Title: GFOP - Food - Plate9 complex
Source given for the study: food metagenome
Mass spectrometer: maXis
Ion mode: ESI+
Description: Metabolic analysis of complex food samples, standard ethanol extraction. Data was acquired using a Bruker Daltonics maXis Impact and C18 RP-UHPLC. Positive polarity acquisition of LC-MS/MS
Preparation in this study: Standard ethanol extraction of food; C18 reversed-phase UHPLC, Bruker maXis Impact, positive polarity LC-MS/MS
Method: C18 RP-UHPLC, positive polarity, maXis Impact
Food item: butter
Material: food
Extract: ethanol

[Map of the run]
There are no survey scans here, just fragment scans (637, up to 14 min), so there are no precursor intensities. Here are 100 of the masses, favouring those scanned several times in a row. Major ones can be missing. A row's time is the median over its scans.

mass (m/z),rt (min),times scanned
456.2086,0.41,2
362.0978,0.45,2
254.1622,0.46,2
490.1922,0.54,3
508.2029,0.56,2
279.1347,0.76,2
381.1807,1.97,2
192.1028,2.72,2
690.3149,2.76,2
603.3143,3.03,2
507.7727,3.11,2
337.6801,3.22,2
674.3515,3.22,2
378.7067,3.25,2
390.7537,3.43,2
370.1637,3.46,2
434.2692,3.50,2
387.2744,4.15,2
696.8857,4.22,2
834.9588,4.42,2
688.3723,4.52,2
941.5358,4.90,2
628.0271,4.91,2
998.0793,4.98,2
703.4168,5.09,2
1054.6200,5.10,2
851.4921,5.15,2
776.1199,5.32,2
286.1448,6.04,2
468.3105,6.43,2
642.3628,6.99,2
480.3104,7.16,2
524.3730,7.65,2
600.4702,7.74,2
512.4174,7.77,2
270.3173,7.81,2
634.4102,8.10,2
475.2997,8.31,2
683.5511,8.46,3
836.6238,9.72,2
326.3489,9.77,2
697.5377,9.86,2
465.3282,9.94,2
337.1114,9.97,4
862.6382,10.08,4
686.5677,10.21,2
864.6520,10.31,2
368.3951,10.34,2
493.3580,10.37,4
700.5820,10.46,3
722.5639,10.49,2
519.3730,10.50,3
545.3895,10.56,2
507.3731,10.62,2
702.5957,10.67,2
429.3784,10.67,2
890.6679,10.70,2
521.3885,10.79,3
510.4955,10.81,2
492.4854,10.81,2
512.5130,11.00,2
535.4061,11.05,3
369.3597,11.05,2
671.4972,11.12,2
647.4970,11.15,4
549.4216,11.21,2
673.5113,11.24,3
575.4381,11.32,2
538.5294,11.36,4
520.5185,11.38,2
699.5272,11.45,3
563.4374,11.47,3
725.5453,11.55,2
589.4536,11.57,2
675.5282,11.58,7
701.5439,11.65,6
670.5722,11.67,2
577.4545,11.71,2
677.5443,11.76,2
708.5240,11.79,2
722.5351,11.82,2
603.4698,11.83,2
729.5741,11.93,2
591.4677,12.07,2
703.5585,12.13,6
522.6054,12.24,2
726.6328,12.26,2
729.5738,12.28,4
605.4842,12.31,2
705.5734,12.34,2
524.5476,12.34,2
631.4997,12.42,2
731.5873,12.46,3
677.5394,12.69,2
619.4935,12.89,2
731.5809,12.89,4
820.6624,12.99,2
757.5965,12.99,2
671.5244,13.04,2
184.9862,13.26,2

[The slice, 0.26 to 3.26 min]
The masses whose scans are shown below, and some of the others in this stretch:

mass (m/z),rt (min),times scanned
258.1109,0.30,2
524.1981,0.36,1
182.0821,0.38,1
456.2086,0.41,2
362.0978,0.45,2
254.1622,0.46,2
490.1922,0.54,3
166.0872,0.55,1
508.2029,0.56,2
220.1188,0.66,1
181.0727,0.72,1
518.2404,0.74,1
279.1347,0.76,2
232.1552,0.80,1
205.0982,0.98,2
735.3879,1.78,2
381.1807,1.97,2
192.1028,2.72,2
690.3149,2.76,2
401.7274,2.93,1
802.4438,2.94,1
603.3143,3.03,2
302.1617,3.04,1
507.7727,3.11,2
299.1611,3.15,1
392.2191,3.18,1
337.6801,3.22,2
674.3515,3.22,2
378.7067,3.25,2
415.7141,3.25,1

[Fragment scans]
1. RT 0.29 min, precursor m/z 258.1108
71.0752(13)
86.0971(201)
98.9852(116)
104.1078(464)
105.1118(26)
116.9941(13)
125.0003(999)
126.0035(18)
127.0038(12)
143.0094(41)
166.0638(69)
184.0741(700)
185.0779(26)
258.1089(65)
Putatively Glycero-3-phosphocholine (C8H20NO6P, [M+H]+): C[N+](C)(C)CCOP(=O)([O-])OCC(O)CO. Class: Glycerophospholipids.
Annotated peaks:
- 258.1089 C8H21NO6P+ precursor
- 184.0741 C5H15NO4P+ phosphocholine head group
- 166.0638 C5H13NO3P+ loss of C3H8O3
- 125.0003 C2H6O4P+
- 104.1078 C5H14NO+ choline
- 98.9852 H4O4P+
- 86.0971 C5H12N+

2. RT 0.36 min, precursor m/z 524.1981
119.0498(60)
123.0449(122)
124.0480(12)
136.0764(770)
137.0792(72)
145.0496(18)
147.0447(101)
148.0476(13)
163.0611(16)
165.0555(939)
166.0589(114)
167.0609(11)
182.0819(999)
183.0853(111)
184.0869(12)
Best ion formula, uncertain: C19H35NNaO14+. This ion alone may not settle the call. (p = 0.77).
Annotated peaks:
- 182.0819 C9H12NO3+
- 165.0555 C9H9O3+
- 147.0447 C9H7O2+
- 136.0764 C8H10NO+
- 123.0449 C7H7O2+
- 119.0498 C8H7O+

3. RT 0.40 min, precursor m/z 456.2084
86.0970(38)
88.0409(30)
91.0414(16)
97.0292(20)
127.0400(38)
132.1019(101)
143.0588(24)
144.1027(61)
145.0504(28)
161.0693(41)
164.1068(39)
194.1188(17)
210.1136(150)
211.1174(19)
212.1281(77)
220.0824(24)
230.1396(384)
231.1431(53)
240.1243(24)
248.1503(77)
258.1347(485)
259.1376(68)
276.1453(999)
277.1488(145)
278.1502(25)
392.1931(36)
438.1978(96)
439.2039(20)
C18H34NO12+; most likely C18H33NO12 as [M+H]+. No structure assigned. (p = 0.98).
Annotated peaks:
- 438.1978 C18H32NO11+ loss of H2O
- 276.1453 C12H22NO6+
- 258.1347 C12H20NO5+
- 248.1503 C11H22NO5+
- 230.1396 C11H20NO4+
- 210.1136 C11H16NO3+
- 144.1027 C7H14NO2+
- 132.1019 C6H14NO2+
Chance of each structure for C18H33NO12 [M+H]+:
- CC(C)CC(NCC1(O)OCC(O)C(OC2OC(CO)C(O)C(O)C2O)C1O)C(=O)O, p=23%
- CC(C)CC(NCC1(O)OC(CO)C(OC2OC(CO)C(O)C(O)C2O)C1O)C(=O)O, p=13%
- not listed, p=64%

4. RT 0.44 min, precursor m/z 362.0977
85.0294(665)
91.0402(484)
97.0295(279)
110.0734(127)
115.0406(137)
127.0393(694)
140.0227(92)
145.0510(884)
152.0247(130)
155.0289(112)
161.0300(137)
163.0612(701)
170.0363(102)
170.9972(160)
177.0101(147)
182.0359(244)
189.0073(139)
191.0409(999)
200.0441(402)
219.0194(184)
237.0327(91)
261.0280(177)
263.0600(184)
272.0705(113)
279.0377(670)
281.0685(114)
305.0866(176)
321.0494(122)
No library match. Tentative formulas, best first: C14H17N3NaO7+ 0.11. Losses from the precursor: C6H10O5 to 200.0441. Low-mass fragments fit 97.0295 C5H5O2+, 91.0402 C3H7O3+, 85.0294 C4H5O2+.

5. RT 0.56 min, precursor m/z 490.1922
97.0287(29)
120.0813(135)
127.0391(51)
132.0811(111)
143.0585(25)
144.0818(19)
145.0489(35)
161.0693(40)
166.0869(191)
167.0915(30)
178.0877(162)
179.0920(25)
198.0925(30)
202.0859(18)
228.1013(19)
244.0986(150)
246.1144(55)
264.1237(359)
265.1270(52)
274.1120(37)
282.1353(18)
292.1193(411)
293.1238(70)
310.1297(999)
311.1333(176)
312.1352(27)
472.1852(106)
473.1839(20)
C21H32NO12+; most likely C21H31NO12 as [M+H]+. No structure assigned. (p = 0.99). Class: Carboxylic acids and derivatives.
Annotated peaks:
- 472.1852 C21H30NO11+ loss of H2O
- 310.1297 C15H20NO6+
- 292.1193 C15H18NO5+
- 264.1237 C14H18NO4+
- 246.1144 C14H16NO3+
- 244.0986 C14H14NO3+
- 178.0877 C10H12NO2+
- 166.0869 C9H12NO2+
- 132.0811 C9H10N+
- 127.0391 C6H7O3+
- 120.0813 C8H10N+
Chance of each structure for C21H31NO12 [M+H]+:
- O=C(O)C(Cc1ccccc1)NCC1(O)OCC(O)C(OC2OC(CO)C(O)C(O)C2O)C1O, p=24%
- O=C(O)C(Cc1ccccc1)NCC1(O)OC(CO)C(OC2OC(CO)C(O)C(O)C2O)C1O (in silico), p=6%
- not listed, p=70%

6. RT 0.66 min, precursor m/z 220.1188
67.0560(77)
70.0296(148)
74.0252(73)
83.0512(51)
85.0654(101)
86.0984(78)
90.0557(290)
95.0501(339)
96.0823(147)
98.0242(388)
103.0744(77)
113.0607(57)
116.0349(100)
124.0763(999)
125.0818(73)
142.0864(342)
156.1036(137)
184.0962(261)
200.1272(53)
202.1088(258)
[M+H]+ of C9H17NO5: pantothenic acid, CC(C)(CO)C(O)C(=O)NCCC(=O)O. (p = 0.95). Class: Organooxygen compounds.
Annotated peaks:
- 202.1088 C9H16NO4+ loss of H2O
- 156.1036 C8H14NO2+ loss of CH2O2 + H2O
- 142.0864 C7H12NO2+ loss of C2H6O3
- 124.0763 C7H10NO+
- 116.0349 C4H6NO3+
- 113.0607 C6H9O2+
- 98.0242 C4H4NO2+
- 96.0823 C6H10N+
- 95.0501 C6H7O+
- 90.0557 C3H8NO2+
- 85.0654 C5H9O+
- 70.0296 C3H4NO+
Chance of each structure for C9H17NO5 [M+H]+:
- pantothenic acid, CC(C)(CO)C(O)C(=O)NCCC(=O)O, p=95%
- not listed, p=5%

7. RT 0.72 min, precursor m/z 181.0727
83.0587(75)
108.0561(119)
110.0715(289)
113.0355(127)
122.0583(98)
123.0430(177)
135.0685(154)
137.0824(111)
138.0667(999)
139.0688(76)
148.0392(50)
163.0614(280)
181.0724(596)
[M+H]+, C7H8N4O2, Cn1cnc2c1c(=O)[nH]c(=O)n2C, Theobromine [level 2].
Annotated peaks:
- 181.0724 C7H9N4O2+ precursor
- 138.0667 C6H8N3O+ loss of HNCO
- 137.0824 C6H9N4+ loss of CO2
- 113.0355 C4H5N2O2+ loss of C3H4N2
- 110.0715 C5H8N3+ loss of C2HNO2
- 108.0561 C5H6N3+ loss of C2H3NO2

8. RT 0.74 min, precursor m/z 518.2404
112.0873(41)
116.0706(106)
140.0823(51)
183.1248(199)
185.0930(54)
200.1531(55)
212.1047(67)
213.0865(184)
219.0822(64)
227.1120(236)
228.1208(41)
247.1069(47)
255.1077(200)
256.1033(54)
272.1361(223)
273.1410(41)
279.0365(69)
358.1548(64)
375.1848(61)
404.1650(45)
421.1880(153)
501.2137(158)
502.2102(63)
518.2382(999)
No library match. No confident formula. Losses from the precursor: NH3 to 501.2137. Low-mass fragments fit 140.0823 C6H10N3O+, 116.0706 C5H10NO2+, 112.0873 C5H10N3+.

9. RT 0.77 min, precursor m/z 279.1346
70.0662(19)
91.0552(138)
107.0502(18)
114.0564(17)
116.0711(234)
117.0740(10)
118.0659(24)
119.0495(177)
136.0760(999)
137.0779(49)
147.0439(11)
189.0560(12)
[M+H]+ of tyrosyl-proline (C14H18N2O4); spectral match. NC(Cc1ccc(O)cc1)C(=O)N1CCCC1C(=O)O A positional isomer or stereoisomer could give the same spectrum.
Annotated peaks:
- 136.0760 C8H10NO+ tyrosine immonium
- 119.0495 C8H7O+
- 118.0659 C8H8N+
- 116.0711 C5H10NO2+
- 114.0564 C5H8NO2+
- 91.0552 C7H7+ benzyl/tropylium
- 70.0662 C4H8N+ pyrrolinium (proline/pyrrolidine immonium)

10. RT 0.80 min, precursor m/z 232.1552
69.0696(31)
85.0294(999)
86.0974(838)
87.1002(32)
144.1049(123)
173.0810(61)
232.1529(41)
Ion formula C11H22NO4+; adduct and structure open. (p = 1.00). Class: Fatty Acyls.
Annotated peaks:
- 173.0810 C8H13O4+ loss of C3H9N
- 86.0974 C5H12N+
- 85.0294 C4H5O2+

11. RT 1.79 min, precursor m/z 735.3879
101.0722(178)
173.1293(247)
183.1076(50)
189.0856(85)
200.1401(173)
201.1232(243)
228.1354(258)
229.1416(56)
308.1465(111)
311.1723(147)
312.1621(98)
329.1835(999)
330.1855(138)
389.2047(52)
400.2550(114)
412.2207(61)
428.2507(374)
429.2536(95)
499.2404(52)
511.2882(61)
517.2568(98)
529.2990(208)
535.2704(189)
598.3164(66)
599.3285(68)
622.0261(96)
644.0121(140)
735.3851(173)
Best ion formula, uncertain: C30H55N8O13+. (p = 0.65).
Annotated peaks:
- 735.3851 C30H55N8O13+ precursor
- 599.3285 C23H47N6O12+
- 312.1621 C19H22NO3+
- 228.1354 C10H18N3O3+
- 200.1401 C9H18N3O2+
- 173.1293 C8H17N2O2+
- 101.0722 C4H9N2O+

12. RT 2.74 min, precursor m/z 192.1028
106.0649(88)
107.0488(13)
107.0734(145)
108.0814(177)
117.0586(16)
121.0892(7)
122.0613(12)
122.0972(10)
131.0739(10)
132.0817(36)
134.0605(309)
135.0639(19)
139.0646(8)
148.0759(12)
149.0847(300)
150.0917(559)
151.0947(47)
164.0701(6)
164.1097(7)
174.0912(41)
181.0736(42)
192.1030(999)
Ion formula C11H14NO2+; adduct and structure open. (p = 1.00). Class: Pyridines and derivatives.
Annotated peaks:
- 192.1030 C11H14NO2+ precursor
- 150.0917 C9H12NO+ loss of C2H2O
- 149.0847 C9H11NO+•
- 134.0605 C8H8NO+ loss of C3H6O
- 132.0817 C9H10N+ loss of C2H4O2
- 108.0814 C7H10N+ loss of C4H4O2
- 107.0734 C7H9N+•
- 106.0649 C7H8N+ loss of C4H6O2

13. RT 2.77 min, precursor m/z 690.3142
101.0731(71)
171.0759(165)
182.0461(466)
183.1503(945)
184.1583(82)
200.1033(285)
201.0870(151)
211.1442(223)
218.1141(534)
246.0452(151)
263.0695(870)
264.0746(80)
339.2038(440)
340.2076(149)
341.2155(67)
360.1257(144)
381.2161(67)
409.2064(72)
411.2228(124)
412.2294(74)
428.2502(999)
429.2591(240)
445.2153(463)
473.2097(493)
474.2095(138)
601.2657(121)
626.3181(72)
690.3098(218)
C28H48N7O11S+; most likely C28H47N7O11S as [M+H]+. No structure assigned. (p = 0.93).
Annotated peaks:
- 690.3098 C28H48N7O11S+ precursor
- 626.3181 C27H44N7O10+ loss of CH4OS
- 412.2294 C20H34N3O4S+
- 263.0695 C13H7N6O+
- 211.1442 C9H17N5O+•
- 201.0870 C6H11N5O3+•
- 183.1503 C10H19N2O+
- 171.0759 C5H9N5O2+•

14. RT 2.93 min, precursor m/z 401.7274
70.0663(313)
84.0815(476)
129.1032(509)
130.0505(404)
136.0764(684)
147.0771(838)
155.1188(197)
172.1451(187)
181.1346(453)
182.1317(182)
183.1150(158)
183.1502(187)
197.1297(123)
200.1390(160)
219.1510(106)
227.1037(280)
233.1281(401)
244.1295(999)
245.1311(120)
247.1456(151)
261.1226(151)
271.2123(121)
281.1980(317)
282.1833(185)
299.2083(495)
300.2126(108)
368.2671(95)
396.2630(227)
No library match. No confident formula. Low-mass fragments fit 172.1451 C8H18N3O+, 155.1188 C8H15N2O+, 147.0771 C5H11N2O3+, 130.0505 C5H8NO3+, 129.1032 C6H13N2O+, 84.0815 C5H10N+, 70.0663 C4H8N+.

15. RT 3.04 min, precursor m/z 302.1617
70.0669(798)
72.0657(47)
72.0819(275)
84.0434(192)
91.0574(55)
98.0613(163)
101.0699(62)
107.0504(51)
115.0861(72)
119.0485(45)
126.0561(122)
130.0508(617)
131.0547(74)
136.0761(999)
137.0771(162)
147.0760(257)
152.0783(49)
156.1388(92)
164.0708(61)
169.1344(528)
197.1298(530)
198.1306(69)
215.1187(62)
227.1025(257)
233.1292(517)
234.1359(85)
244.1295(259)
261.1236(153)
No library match. No confident formula. Low-mass fragments fit 130.0508 C5H8NO3+, 126.0561 C6H8NO2+, 107.0504 C7H7O+, 98.0613 C5H8NO+, 72.0819 C4H10N+.

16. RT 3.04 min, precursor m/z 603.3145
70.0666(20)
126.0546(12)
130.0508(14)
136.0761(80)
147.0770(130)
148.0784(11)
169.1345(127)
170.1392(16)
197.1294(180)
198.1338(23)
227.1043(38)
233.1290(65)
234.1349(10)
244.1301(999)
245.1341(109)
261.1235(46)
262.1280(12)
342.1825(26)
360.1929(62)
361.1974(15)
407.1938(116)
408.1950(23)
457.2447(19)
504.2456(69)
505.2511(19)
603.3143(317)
[M+H]+ of C29H42N6O8; probably CC(C)C(N)C(=O)N1CCCC1C(=O)NC(Cc1ccc(O)cc1)C(=O)N1CCCC1C(=O)NC(CCC(N)=O)C(=O)O or a near isomer. (p = 0.78). Class: Polypeptides.
Annotated peaks:
- 603.3143 C29H43N6O8+ precursor
- 407.1938 C19H27N4O6+
- 244.1301 C10H18N3O4+
- 233.1290 C13H17N2O2+
- 197.1294 C10H17N2O2+
- 169.1345 C9H17N2O+
- 147.0770 C5H11N2O3+
- 136.0761 C8H10NO+

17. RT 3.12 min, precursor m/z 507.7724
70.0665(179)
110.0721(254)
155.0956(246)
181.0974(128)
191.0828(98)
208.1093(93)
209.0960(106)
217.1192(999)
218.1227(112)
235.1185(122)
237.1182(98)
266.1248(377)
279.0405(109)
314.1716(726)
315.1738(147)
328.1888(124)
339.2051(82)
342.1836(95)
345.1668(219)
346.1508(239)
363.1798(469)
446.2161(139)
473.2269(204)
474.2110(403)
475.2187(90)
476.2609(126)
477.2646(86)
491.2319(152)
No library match. No confident formula. Low-mass fragments fit 110.0721 C5H8N3+.

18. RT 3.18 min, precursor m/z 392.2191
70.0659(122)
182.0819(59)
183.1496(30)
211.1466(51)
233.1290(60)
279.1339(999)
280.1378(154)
Best ion formula, uncertain: C20H30N3O5+. The call may need more than this one scan.

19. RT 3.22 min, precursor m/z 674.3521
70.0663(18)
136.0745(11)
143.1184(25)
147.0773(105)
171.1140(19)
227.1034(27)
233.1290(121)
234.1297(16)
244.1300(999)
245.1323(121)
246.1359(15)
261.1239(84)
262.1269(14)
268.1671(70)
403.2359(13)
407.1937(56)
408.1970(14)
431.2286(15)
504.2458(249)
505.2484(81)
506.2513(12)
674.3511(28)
Tentatively CC(N)C(=O)NC(C(=O)N1CCCC1C(=O)NC(Cc1ccc(O)cc1)C(=O)N1CCCC1C(=O)NC(CCC(N)=O)C(=O)O)C(C)C or a related isomer (C32H47N7O9, [M+H]+). (p = 0.51).
Annotated peaks:
- 674.3511 C32H48N7O9+ precursor
- 504.2458 C19H34N7O9+
- 268.1671 C13H22N3O3+
- 244.1300 C10H18N3O4+
- 147.0773 C5H11N2O3+

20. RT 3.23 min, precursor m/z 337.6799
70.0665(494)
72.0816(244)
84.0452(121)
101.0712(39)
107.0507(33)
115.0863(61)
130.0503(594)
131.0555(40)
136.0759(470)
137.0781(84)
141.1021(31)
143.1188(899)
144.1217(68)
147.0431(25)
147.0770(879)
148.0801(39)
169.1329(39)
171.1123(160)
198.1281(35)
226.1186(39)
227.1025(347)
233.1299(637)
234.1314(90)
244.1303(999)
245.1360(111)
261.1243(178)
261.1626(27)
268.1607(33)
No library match. No confident formula. Low-mass fragments fit 130.0503 C5H8NO3+, 84.0452 C4H6NO+, 72.0816 C4H10N+.

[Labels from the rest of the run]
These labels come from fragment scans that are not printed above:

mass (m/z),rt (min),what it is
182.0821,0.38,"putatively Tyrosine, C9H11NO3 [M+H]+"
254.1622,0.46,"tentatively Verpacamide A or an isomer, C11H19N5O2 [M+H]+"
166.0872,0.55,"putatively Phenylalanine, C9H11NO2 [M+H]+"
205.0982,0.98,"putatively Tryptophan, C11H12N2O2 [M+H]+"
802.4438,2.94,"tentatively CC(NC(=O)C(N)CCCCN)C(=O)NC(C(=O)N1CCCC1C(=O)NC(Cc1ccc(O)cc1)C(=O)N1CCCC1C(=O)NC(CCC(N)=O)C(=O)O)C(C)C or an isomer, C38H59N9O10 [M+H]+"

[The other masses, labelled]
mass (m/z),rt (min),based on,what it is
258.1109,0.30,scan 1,"putatively Glycero-3-phosphocholine, C8H20NO6P [M+H]+"
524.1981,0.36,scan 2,tentatively C19H35NNaO14+
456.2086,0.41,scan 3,probably C18H33NO12 [M+H]+
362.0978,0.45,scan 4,unknown
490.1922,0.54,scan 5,probably C21H31NO12 [M+H]+
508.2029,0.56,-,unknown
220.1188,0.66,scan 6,"pantothenic acid, C9H17NO5 [M+H]+"
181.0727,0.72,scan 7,"putatively Theobromine, C7H8N4O2 [M+H]+"
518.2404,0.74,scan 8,unknown
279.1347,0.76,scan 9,"putatively tyrosyl-proline, C14H18N2O4 [M+H]+"
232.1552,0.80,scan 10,C11H22NO4+
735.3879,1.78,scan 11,tentatively C30H55N8O13+
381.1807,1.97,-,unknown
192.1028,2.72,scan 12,C11H14NO2+
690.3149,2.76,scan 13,probably C28H47N7O11S [M+H]+
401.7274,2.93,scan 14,unknown
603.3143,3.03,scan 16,"likely CC(C)C(N)C(=O)N1CCCC1C(=O)NC(Cc1ccc(O)cc1)C(=O)N1CCCC1C(=O)NC(CCC(N)=O)C(=O)O or an isomer, C29H42N6O8 [M+H]+"
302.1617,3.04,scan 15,unknown
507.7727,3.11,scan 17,unknown
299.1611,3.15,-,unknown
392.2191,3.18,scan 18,tentatively C20H30N3O5+
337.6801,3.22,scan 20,unknown
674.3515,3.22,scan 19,"tentatively CC(N)C(=O)NC(C(=O)N1CCCC1C(=O)NC(Cc1ccc(O)cc1)C(=O)N1CCCC1C(=O)NC(CCC(N)=O)C(=O)O)C(C)C or an isomer, C32H47N7O9 [M+H]+"
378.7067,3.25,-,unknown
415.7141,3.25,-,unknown